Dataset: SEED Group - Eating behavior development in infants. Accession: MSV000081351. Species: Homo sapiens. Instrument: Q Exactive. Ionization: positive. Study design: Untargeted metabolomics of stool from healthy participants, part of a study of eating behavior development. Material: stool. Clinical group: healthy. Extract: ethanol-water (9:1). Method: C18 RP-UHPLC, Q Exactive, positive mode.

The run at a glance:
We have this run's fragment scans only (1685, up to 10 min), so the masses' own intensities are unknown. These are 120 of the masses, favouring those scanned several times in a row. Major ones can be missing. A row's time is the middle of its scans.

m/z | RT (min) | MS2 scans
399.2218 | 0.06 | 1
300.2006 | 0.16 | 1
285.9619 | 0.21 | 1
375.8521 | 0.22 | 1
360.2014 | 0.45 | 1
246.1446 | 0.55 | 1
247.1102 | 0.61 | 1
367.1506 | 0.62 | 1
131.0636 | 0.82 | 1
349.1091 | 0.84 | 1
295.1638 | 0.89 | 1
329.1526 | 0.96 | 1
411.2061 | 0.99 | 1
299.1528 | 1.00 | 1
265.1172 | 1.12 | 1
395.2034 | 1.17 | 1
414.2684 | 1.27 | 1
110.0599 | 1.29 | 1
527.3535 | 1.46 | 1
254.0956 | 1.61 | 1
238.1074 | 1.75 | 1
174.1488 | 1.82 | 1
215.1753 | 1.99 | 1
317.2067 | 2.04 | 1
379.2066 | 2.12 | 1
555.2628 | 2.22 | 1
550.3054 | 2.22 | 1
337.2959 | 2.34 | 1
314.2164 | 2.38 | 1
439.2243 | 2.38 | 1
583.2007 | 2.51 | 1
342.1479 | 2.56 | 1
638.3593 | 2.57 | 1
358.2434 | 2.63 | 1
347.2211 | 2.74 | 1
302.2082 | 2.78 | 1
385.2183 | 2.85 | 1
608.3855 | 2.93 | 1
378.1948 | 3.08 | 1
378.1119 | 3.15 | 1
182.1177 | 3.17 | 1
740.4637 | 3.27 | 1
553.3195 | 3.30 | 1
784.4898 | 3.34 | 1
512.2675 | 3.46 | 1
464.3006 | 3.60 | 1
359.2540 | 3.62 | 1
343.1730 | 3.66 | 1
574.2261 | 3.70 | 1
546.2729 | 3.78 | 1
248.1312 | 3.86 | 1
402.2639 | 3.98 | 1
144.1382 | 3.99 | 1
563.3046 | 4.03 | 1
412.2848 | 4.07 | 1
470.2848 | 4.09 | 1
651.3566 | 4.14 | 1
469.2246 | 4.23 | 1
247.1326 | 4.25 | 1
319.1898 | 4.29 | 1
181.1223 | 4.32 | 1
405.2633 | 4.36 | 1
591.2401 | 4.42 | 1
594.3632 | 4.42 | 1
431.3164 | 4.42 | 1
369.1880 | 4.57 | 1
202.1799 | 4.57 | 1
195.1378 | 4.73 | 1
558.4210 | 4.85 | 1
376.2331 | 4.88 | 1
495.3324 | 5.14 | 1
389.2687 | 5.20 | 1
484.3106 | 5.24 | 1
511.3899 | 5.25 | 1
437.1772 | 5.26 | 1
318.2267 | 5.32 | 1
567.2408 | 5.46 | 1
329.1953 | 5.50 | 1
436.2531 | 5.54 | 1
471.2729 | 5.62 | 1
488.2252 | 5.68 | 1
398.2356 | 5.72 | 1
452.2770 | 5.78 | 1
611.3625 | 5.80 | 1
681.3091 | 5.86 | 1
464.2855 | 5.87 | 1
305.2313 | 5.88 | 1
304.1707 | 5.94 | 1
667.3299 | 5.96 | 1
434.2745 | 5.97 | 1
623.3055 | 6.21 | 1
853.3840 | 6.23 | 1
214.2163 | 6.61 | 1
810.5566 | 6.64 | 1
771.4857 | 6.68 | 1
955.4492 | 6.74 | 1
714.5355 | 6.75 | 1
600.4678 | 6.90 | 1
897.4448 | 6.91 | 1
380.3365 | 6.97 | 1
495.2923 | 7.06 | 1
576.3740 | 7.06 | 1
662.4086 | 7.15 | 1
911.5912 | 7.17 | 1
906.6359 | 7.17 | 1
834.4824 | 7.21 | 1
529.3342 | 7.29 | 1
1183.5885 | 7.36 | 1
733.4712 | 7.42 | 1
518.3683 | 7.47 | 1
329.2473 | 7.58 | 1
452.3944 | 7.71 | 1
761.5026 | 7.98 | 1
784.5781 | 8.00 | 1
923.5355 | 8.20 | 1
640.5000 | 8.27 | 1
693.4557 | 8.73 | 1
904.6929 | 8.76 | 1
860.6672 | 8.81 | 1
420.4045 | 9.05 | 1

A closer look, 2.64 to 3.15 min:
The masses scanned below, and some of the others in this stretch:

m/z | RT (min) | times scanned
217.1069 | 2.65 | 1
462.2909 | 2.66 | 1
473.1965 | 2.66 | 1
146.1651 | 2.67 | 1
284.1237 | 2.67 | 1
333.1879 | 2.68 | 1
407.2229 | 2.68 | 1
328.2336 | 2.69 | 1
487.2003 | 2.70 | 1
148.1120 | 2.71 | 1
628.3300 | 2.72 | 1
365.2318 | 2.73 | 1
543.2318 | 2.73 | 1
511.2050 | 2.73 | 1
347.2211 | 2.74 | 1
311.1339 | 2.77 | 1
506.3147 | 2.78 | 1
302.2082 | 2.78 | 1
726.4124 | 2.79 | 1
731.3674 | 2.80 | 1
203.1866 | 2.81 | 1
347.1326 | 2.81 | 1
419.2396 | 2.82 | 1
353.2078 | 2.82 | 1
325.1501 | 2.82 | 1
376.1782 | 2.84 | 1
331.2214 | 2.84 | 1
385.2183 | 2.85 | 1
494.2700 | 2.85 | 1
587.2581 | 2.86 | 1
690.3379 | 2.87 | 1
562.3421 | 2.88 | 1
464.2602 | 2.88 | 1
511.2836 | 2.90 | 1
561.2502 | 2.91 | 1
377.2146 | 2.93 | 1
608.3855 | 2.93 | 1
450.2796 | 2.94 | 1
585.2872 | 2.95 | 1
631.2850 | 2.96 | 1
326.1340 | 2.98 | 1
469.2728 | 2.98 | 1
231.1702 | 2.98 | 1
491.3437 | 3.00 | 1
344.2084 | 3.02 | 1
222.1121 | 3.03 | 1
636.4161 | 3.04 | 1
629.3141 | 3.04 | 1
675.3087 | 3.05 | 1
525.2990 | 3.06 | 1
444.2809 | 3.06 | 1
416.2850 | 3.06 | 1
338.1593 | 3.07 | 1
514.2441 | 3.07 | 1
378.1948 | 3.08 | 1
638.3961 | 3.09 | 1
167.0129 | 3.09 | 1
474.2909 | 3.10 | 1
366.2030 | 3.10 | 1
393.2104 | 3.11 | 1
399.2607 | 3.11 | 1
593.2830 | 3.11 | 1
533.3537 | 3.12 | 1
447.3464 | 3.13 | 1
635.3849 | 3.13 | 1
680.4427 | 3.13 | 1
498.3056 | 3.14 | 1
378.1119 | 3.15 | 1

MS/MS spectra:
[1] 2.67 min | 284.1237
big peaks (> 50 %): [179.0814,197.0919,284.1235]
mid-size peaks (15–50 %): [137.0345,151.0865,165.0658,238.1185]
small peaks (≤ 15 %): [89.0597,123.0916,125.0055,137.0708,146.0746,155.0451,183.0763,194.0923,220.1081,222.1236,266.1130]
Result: C12H18N3O5+; most likely C12H17N3O5 as [M+H]+. No structure assigned. (p = 0.96). Class: Carboxylic acids and derivatives.
Peak assignments: 89.0597 C4H9O2+ | 123.0916 C7H11N2+ | 137.0345 C6H5N2O2+ | 137.0708 C7H9N2O+ | 151.0865 C8H11N2O+ | 155.0451 C6H7N2O3+ | 165.0658 C8H9N2O2+ | 179.0814 C9H11N2O2+ | 183.0763 C8H11N2O3+ | 194.0923 C9H12N3O2+ (loss of C3H6O3) | 197.0919 C9H13N2O3+ (loss of C3H5NO2) | 220.1081 C11H14N3O2+ (loss of CH2O2 + H2O) | 222.1236 C11H16N3O2+ (loss of CH2O3) | 238.1185 C11H16N3O3+ (loss of CH2O2) | 266.1130 C12H16N3O4+ (loss of H2O) | 284.1235 C12H18N3O5+ (precursor)

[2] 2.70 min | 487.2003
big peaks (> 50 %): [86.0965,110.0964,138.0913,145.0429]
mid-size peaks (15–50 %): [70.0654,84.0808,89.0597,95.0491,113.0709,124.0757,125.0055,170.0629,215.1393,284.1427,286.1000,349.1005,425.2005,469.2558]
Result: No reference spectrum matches. Ranked ion formulas (unconfirmed): C24H31N4O5S+, score 0.10. Low-mass fragments fit 138.0913 C8H12NO+, 124.0757 C7H10NO+, 113.0709 C5H9N2O+, 110.0964 C7H12N+, 95.0491 C6H7O+, 89.0597 C4H9O2+, 86.0965 C5H12N+, 84.0808 C5H10N+, 70.0654 C4H8N+. Commonly read as 89.0597 (polyethylene glycol unit), 86.0965 (leucine or isoleucine immonium), 84.0808 (lysine or pipecolate immonium), though other structures fit.

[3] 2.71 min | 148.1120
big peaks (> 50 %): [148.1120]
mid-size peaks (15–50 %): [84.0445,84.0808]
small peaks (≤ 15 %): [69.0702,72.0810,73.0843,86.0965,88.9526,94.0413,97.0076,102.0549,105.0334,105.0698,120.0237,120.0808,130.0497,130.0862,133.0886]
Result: Ion formula C10H14N+; adduct and structure open.

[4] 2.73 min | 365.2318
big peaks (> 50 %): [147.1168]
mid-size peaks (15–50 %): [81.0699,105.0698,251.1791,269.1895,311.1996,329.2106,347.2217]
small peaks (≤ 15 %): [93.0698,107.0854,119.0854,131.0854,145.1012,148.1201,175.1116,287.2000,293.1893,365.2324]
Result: Ion formula C21H33O5+; adduct and structure open. (p = 1.00).
Peak assignments: 81.0699 C6H9+ | 93.0698 C7H9+ | 105.0698 C8H9+ | 107.0854 C8H11+ | 119.0854 C9H11+ | 131.0854 C10H11+ | 145.1012 C11H13+ | 147.1168 C11H15+ | 175.1116 C12H15O+ | 251.1791 C19H23+ | 269.1895 C19H25O+ | 287.2000 C19H27O2+ (loss of C2H6O3) | 293.1893 C21H25O+ | 311.1996 C21H27O2+ (loss of 3 H2O) | 329.2106 C21H29O3+ (loss of 2 H2O) | 347.2217 C21H31O4+ (loss of H2O) | 365.2324 C21H33O5+ (precursor)

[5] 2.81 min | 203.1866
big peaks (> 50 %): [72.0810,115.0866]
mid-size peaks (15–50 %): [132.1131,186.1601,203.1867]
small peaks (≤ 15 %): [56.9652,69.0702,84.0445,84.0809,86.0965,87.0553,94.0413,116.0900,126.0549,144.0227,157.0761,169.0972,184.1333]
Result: Ion formula C9H23N4O+; adduct and structure open. (p = 1.00). Class: Carboxylic acids and derivatives.
Peak assignments: 69.0702 C5H9+ | 72.0810 C4H10N+ | 84.0445 C4H6NO+ | 84.0809 C5H10N+ | 86.0965 C5H12N+ | 115.0866 C5H11N2O+ (loss of C4H12N2) | 132.1131 C5H14N3O+ (loss of C4H9N) | 186.1601 C9H20N3O+ (loss of NH3) | 203.1867 C9H23N4O+ (precursor)

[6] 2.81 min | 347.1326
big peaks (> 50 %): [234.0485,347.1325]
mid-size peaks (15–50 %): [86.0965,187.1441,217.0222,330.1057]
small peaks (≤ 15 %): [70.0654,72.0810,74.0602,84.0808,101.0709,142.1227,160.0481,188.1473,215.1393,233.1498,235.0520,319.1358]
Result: Ion formula C14H20N4NaO5+; adduct and structure open. This ion alone may not settle the call. (p = 0.95).
Peak assignments: 70.0654 C4H8N+ | 74.0602 C3H8NO+ | 84.0808 C5H10N+ | 86.0965 C5H12N+ | 142.1227 C8H16NO+ | 215.1393 C10H19N2O3+ | 217.0222 C8H6N2NaO4+ | 234.0485 C8H9N3NaO4+ | 330.1057 C14H17N3NaO5+ (loss of NH3) | 347.1325 C14H20N4NaO5+ (precursor)

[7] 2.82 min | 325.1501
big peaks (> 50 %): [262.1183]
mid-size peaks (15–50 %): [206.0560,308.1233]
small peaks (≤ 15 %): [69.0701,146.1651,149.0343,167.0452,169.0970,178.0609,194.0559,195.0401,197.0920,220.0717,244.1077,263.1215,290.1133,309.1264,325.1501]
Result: Ion formula C14H21N4O5+; adduct and structure open. (p = 0.97). Class: Carboxylic acids and derivatives.
Peak assignments: 69.0701 C5H9+ | 194.0559 C8H8N3O3+ | 195.0401 C8H7N2O4+ | 206.0560 C9H8N3O3+ | 262.1183 C13H16N3O3+ (loss of CH5NO2) | 308.1233 C14H18N3O5+ (loss of NH3) | 325.1501 C14H21N4O5+ (precursor)

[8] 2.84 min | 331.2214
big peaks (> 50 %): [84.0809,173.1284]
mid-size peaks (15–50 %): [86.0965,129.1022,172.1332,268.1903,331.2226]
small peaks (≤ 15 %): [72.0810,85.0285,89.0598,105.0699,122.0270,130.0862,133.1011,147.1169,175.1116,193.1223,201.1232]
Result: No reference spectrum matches. Ranked ion formulas (unconfirmed): C16H31N2O5+, score 0.17. Low-mass fragments fit 173.1284 C8H17N2O2+, 172.1332 C9H18NO2+, 147.1169 C11H15+, 130.0862 C6H12NO2+, 129.1022 C6H13N2O+, 89.0598 C4H9O2+, 86.0965 C5H12N+, 85.0285 C4H5O2+, 84.0809 C5H10N+, 72.0810 C4H10N+. Commonly read as 86.0965 (leucine or isoleucine immonium), 84.0809 (lysine or pipecolate immonium), though other structures fit.

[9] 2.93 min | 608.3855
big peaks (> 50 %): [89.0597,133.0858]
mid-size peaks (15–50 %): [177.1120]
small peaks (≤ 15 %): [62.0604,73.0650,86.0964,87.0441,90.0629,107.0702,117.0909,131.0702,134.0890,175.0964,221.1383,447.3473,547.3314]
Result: Ion formula C26H58NO14+; adduct and structure open. (p = 0.99). Class: Organooxygen compounds.
Peak assignments: 87.0441 C4H7O2+ | 89.0597 C4H9O2+ | 177.1120 C8H17O4+

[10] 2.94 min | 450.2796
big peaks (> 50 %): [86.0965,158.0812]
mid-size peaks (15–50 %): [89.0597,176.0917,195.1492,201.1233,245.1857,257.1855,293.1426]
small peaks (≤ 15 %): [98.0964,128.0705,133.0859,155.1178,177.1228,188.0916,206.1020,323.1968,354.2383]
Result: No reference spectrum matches. Ranked ion formulas (unconfirmed): C20H40N3O8+, score 0.10. Low-mass fragments fit 158.0812 C7H12NO3+, 155.1178 C8H15N2O+, 128.0705 C6H10NO2+, 98.0964 C6H12N+, 89.0597 C4H9O2+, 86.0965 C5H12N+. Commonly read as 89.0597 (polyethylene glycol unit), 86.0965 (leucine or isoleucine immonium), though other structures fit.

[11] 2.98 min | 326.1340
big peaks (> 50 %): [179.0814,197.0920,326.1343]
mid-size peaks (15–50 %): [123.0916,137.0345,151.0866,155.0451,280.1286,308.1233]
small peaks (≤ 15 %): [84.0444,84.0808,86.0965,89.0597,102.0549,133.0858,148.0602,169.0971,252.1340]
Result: C14H20N3O6+; most likely C14H19N3O6 as [M+H]+. No structure assigned. (p = 0.75). Class: Carboxylic acids and derivatives.
Peak assignments: 84.0444 C4H6NO+ | 84.0808 C5H10N+ | 86.0965 C5H12N+ | 89.0597 C4H9O2+ | 102.0549 C4H8NO2+ | 123.0916 C7H11N2+ | 137.0345 C6H5N2O2+ | 151.0866 C8H11N2O+ | 155.0451 C6H7N2O3+ | 169.0971 C8H13N2O2+ | 179.0814 C9H11N2O2+ | 197.0920 C9H13N2O3+ | 280.1286 C13H18N3O4+ (loss of CH2O2) | 308.1233 C14H18N3O5+ (loss of H2O) | 326.1343 C14H20N3O6+ (precursor)

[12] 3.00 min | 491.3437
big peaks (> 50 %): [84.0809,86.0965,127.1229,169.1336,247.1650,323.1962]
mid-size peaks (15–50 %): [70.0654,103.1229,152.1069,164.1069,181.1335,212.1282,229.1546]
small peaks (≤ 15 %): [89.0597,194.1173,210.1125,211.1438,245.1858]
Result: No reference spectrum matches. Ranked ion formulas (unconfirmed): C23H47N4O7+, score 0.35. Low-mass fragments fit 169.1336 C9H17N2O+, 164.1069 C10H14NO+, 152.1069 C9H14NO+, 127.1229 C7H15N2+, 103.1229 C5H15N2+, 89.0597 C4H9O2+, 86.0965 C5H12N+, 84.0809 C5H10N+, 70.0654 C4H8N+. Commonly read as 86.0965 (leucine or isoleucine immonium), 84.0809 (lysine or pipecolate immonium), 70.0654 (proline immonium), though other structures fit.

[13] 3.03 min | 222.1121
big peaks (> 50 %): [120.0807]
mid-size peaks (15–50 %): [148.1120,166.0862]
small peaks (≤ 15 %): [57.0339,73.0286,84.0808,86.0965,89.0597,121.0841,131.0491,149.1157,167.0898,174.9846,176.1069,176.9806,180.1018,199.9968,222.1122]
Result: Level 2: C12H15NO3 | [M+H]+ | CCC(=O)NC(Cc1ccccc1)C(=O)O.
Peak assignments: 57.0339 C3H5O+ | 84.0808 C5H10N+ | 86.0965 C5H12N+ | 120.0807 C8H10N+ phenylalanine immonium | 131.0491 C9H7O+ (loss of C3H9NO2) | 148.1120 C10H14N+ (loss of C2H2O3) | 166.0862 C9H12NO2+ (*NC(Cc1ccccc1)C(=O)O) | 176.1069 C11H14NO+ (loss of CH2O2) | 222.1122 C12H16NO3+ (precursor)

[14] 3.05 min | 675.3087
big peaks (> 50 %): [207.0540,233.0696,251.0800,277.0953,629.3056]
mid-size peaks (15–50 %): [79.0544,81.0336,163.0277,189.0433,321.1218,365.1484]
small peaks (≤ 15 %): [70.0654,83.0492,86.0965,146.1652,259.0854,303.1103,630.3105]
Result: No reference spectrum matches. No formula scored well. Precursor loses CH2O2 to 629.3056. Low-mass fragments fit 146.1652 C7H20N3+, 86.0965 C5H12N+, 83.0492 C5H7O+, 81.0336 C5H5O+, 79.0544 C6H7+, 70.0654 C4H8N+.

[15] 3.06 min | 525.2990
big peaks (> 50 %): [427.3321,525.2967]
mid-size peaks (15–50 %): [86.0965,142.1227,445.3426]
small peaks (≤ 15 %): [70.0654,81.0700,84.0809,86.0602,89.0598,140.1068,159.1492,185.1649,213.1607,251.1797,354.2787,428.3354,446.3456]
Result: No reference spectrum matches. Ranked ion formulas (unconfirmed): C27H45N2O6S+, score 0.71. Under C27H45N2O6S+: assigned ions: 445.3426 C27H45N2O3+, 427.3321 C27H43N2O2+, 159.1492 C8H19N2O+, 142.1227 C8H16NO+, 86.0965 C5H12N+, 86.0602 C4H8NO+, 84.0809 C5H10N+. Precursor loses SO3 to 445.3426.

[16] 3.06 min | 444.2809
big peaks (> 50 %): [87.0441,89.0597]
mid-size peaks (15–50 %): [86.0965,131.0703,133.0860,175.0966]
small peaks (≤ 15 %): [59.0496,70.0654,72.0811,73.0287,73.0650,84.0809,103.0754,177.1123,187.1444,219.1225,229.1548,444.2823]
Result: Tentative composition C19H42NO10+. (p = 0.56).
Peak assignments: 59.0496 C3H7O+ | 73.0287 C3H5O2+ | 87.0441 C4H7O2+ | 89.0597 C4H9O2+ | 103.0754 C5H11O2+ | 131.0703 C6H11O3+ | 175.0966 C8H15O4+ | 177.1123 C8H17O4+ | 219.1225 C10H19O5+ | 444.2823 C19H42NO10+ (precursor)

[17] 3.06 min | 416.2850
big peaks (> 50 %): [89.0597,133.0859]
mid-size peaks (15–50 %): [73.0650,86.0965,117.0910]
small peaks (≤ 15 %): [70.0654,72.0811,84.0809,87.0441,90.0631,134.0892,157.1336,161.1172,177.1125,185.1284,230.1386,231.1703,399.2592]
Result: Ion formula C18H42NO9+; adduct and structure open. (p = 1.00). Class: Organooxygen compounds.
Peak assignments: 73.0650 C4H9O+ | 87.0441 C4H7O2+ | 89.0597 C4H9O2+ | 117.0910 C6H13O2+ | 161.1172 C8H17O3+ | 177.1125 C8H17O4+ | 399.2592 C18H39O9+ (loss of NH3)

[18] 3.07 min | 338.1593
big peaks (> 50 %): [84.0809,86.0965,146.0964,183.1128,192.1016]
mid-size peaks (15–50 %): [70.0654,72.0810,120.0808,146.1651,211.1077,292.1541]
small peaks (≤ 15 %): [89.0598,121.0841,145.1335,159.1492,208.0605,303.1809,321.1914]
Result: C17H24NO6+; most likely C17H23NO6 as [M+H]+. No structure assigned. (p = 0.70).
Peak assignments: 70.0654 C4H8N+ | 72.0810 C4H10N+ | 84.0809 C5H10N+ | 86.0965 C5H12N+ | 89.0598 C4H9O2+ | 120.0808 C8H10N+ | 146.0964 C10H12N+ | 192.1016 C11H14NO2+ | 208.0605 C10H10NO4+ | 292.1541 C16H22NO4+ (loss of CH2O2)

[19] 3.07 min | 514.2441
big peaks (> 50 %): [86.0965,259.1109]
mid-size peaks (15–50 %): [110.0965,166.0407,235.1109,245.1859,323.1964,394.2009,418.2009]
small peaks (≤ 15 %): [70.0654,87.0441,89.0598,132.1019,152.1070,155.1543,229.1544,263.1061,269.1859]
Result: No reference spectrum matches. Ranked ion formulas (unconfirmed): C29H32N5O4+, score 0.10. Low-mass fragments fit 155.1543 C9H19N2+, 152.1070 C9H14NO+, 132.1019 C6H14NO2+, 110.0965 C7H12N+, 89.0598 C4H9O2+, 87.0441 C4H7O2+, 86.0965 C5H12N+, 70.0654 C4H8N+. Commonly read as 86.0965 (leucine or isoleucine immonium), though other structures fit.

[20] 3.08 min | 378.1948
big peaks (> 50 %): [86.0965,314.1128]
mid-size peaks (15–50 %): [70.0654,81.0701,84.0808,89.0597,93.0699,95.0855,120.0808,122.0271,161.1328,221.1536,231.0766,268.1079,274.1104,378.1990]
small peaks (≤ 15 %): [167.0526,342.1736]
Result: C17H32NO6S+; most likely C17H31NO6S as [M+H]+. No structure assigned. A better scan would help confirm this. (p = 0.81).
Peak assignments: 70.0654 C4H8N+ | 81.0701 C6H9+ | 84.0808 C5H10N+ | 86.0965 C5H12N+ | 89.0597 C4H9O2+ | 93.0699 C7H9+ | 95.0855 C7H11+ | 120.0808 C8H10N+ | 122.0271 C3H8NO2S+ | 161.1328 C12H17+ | 167.0526 C9H11OS+ | 221.1536 C14H21O2+ | 274.1104 C12H20NO4S+ | 342.1736 C17H28NO4S+ (loss of 2 H2O)

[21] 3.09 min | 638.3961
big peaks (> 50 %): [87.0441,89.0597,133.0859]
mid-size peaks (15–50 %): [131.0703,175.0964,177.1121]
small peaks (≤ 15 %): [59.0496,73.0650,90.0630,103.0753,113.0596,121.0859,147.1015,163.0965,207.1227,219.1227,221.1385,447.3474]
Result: C27H60NO15+; most likely C27H56O15 as [M+NH4]+. No structure assigned. (p = 0.72).
Peak assignments: 59.0496 C3H7O+ | 87.0441 C4H7O2+ | 89.0597 C4H9O2+ | 103.0753 C5H11O2+ | 131.0703 C6H11O3+ | 175.0964 C8H15O4+ | 177.1121 C8H17O4+ | 219.1227 C10H19O5+

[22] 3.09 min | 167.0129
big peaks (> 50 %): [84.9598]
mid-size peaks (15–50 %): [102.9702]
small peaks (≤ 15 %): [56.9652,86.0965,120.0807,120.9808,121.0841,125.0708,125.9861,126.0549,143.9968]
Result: Probably not a sample metabolite as such: calcium adduct ion, CaC5H7N2O2+. (p = 0.86)

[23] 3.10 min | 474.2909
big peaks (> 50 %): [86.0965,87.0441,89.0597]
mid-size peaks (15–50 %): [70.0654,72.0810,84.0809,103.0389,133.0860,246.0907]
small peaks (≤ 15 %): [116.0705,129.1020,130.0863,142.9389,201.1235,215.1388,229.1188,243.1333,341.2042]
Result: Ion formula C20H44NO11+; adduct and structure open. A better scan would help confirm this. (p = 0.94).
Peak assignments: 87.0441 C4H7O2+ | 89.0597 C4H9O2+ | 103.0389 C4H7O3+

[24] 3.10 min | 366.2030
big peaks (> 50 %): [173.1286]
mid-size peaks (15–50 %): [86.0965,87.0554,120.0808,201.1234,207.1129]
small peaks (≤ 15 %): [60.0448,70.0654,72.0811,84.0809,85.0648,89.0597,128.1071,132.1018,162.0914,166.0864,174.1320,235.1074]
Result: [M+H]+ of C18H27N3O5; a weak lead is Ser-Leu-Phe, CC(C)CC(NC(=O)C(N)CO)C(=O)NC(Cc1ccccc1)C(=O)O or something close to it. (p = 0.52). Class: Polypeptides.
Peak assignments: 60.0448 C2H6NO+ | 70.0654 C4H8N+ | 84.0809 C5H10N+ | 86.0965 C5H12N+ | 87.0554 C3H7N2O+ | 120.0808 C8H10N+ | 128.1071 C7H14NO+ | 162.0914 C10H12NO+ | 166.0864 C9H12NO2+ | 173.1286 C8H17N2O2+ | 201.1234 C9H17N2O3+ | 207.1129 C11H15N2O2+ | 235.1074 C12H15N2O3+
Candidates for C18H27N3O5 [M+H]+, with the chance of each: Ser-Leu-Phe, CC(C)CC(NC(=O)C(N)CO)C(=O)NC(Cc1ccccc1)C(=O)O, p=0.26 | Ser-Ile-Phe, CCC(C)C(NC(=O)C(N)CO)C(=O)NC(Cc1ccccc1)C(=O)O, p=0.07 | something else, p=0.67

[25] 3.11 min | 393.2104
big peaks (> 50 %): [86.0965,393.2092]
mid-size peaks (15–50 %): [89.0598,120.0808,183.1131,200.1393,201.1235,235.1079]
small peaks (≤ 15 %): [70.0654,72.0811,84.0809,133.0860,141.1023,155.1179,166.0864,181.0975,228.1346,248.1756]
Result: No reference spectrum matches. No formula scored well. Low-mass fragments fit 155.1179 C8H15N2O+, 141.1023 C7H13N2O+, 120.0808 C8H10N+, 89.0598 C4H9O2+, 86.0965 C5H12N+, 84.0809 C5H10N+, 72.0811 C4H10N+, 70.0654 C4H8N+. Commonly read as 120.0808 (phenylalanine immonium), 89.0598 (polyethylene glycol unit), 86.0965 (leucine or isoleucine immonium), though other structures fit.

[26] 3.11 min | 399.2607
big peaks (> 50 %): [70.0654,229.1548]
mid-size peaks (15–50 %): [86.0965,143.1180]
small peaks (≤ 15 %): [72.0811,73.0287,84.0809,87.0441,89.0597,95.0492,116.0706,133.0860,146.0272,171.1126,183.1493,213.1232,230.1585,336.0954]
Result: [M+H]+ of C19H34N4O5; a weak lead is CCC(C)C(NC(=O)C1CCCN1C(=O)C(NC(=O)C(C)N)C(C)C)C(=O)O or something close to it. (p = 0.52).
Peak assignments: 70.0654 C4H8N+ | 72.0811 C4H10N+ | 73.0287 C3H5O2+ | 84.0809 C5H10N+ | 86.0965 C5H12N+ | 116.0706 C5H10NO2+ | 143.1180 C7H15N2O+ | 213.1232 C10H17N2O3+ | 229.1548 C11H21N2O3+
Candidates for C19H34N4O5 [M+H]+, with the chance of each: CCC(C)C(NC(=O)C1CCCN1C(=O)C(NC(=O)C(C)N)C(C)C)C(=O)O, p=0.23 | CC(C)CC(NC(=O)C1CCCN1C(=O)C(NC(=O)C(C)N)C(C)C)C(=O)O (in silico), p=0.03 | something else, p=0.74

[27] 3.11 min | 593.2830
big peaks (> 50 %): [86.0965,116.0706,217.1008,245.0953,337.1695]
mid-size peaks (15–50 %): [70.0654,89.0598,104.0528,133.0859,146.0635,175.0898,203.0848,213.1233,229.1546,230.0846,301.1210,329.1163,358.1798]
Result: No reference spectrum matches. No formula scored well. Low-mass fragments fit 116.0706 C5H10NO2+, 89.0598 C4H9O2+, 86.0965 C5H12N+, 70.0654 C4H8N+. Commonly read as 89.0598 (polyethylene glycol unit), 86.0965 (leucine or isoleucine immonium), 70.0654 (proline immonium), though other structures fit.

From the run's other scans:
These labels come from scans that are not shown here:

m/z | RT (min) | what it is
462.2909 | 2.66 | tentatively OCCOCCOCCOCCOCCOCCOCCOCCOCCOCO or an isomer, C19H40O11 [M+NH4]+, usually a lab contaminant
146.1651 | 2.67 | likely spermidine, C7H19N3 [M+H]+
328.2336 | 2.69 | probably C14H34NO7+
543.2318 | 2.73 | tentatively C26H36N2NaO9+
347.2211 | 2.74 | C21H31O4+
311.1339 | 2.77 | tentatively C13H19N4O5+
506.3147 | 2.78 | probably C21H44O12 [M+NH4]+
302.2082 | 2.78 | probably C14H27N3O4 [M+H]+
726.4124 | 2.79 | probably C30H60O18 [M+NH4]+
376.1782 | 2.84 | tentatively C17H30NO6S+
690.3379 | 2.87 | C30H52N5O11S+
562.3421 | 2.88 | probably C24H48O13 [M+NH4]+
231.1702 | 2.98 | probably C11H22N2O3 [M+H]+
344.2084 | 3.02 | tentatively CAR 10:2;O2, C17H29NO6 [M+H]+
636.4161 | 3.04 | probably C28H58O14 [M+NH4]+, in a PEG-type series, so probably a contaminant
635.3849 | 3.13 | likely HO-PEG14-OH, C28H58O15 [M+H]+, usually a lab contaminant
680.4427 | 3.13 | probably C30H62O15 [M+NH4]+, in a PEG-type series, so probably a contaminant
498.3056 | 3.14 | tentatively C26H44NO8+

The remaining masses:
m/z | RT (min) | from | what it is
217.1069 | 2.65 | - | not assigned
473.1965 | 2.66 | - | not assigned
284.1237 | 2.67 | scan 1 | probably C12H17N3O5 [M+H]+
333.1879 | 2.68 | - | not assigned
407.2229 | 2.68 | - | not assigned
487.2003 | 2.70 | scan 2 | not assigned
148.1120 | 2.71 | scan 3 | probably C10H14N+
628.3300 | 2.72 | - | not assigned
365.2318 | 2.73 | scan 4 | C21H33O5+
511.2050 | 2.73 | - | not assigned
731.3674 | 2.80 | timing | probably [M+Na]+ of the molecule that gives 726.4124 (C30H60O18)
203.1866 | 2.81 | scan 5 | C9H23N4O+
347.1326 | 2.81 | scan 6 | probably C14H20N4NaO5+
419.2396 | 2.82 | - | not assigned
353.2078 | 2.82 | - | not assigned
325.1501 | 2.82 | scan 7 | C14H21N4O5+
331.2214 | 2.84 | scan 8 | not assigned
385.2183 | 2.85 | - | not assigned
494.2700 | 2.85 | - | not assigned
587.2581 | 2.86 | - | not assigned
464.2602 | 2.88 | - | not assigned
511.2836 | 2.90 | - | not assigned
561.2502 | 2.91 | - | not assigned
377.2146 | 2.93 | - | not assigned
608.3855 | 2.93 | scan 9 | C26H58NO14+
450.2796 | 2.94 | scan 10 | not assigned
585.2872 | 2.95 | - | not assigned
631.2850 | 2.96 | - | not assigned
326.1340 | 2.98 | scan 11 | probably C14H19N3O6 [M+H]+
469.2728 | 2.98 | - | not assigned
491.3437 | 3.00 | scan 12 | not assigned
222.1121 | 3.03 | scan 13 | putatively CCC(=O)NC(Cc1ccccc1)C(=O)O, C12H15NO3 [M+H]+
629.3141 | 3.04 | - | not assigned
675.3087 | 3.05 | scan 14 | not assigned
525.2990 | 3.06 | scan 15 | not assigned
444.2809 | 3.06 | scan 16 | tentatively C19H42NO10+
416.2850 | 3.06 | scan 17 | C18H42NO9+
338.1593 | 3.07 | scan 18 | probably C17H23NO6 [M+H]+
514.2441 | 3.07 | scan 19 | not assigned
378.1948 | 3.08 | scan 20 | probably C17H31NO6S [M+H]+
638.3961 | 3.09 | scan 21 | probably C27H56O15 [M+NH4]+
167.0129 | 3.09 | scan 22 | probably a calcium adduct ion
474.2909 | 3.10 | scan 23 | probably C20H44NO11+
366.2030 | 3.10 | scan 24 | tentatively Ser-Leu-Phe or an isomer, C18H27N3O5 [M+H]+
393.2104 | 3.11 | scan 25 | not assigned
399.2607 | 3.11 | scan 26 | tentatively CCC(C)C(NC(=O)C1CCCN1C(=O)C(NC(=O)C(C)N)C(C)C)C(=O)O or an isomer, C19H34N4O5 [M+H]+
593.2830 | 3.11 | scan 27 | not assigned
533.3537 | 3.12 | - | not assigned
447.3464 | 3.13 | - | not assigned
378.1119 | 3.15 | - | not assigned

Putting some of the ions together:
- At 2.79 min, 2 masses probably come from one molecule, C30H60O18: 726.4124 [M+NH4]+ and 731.3674 [M+Na]+.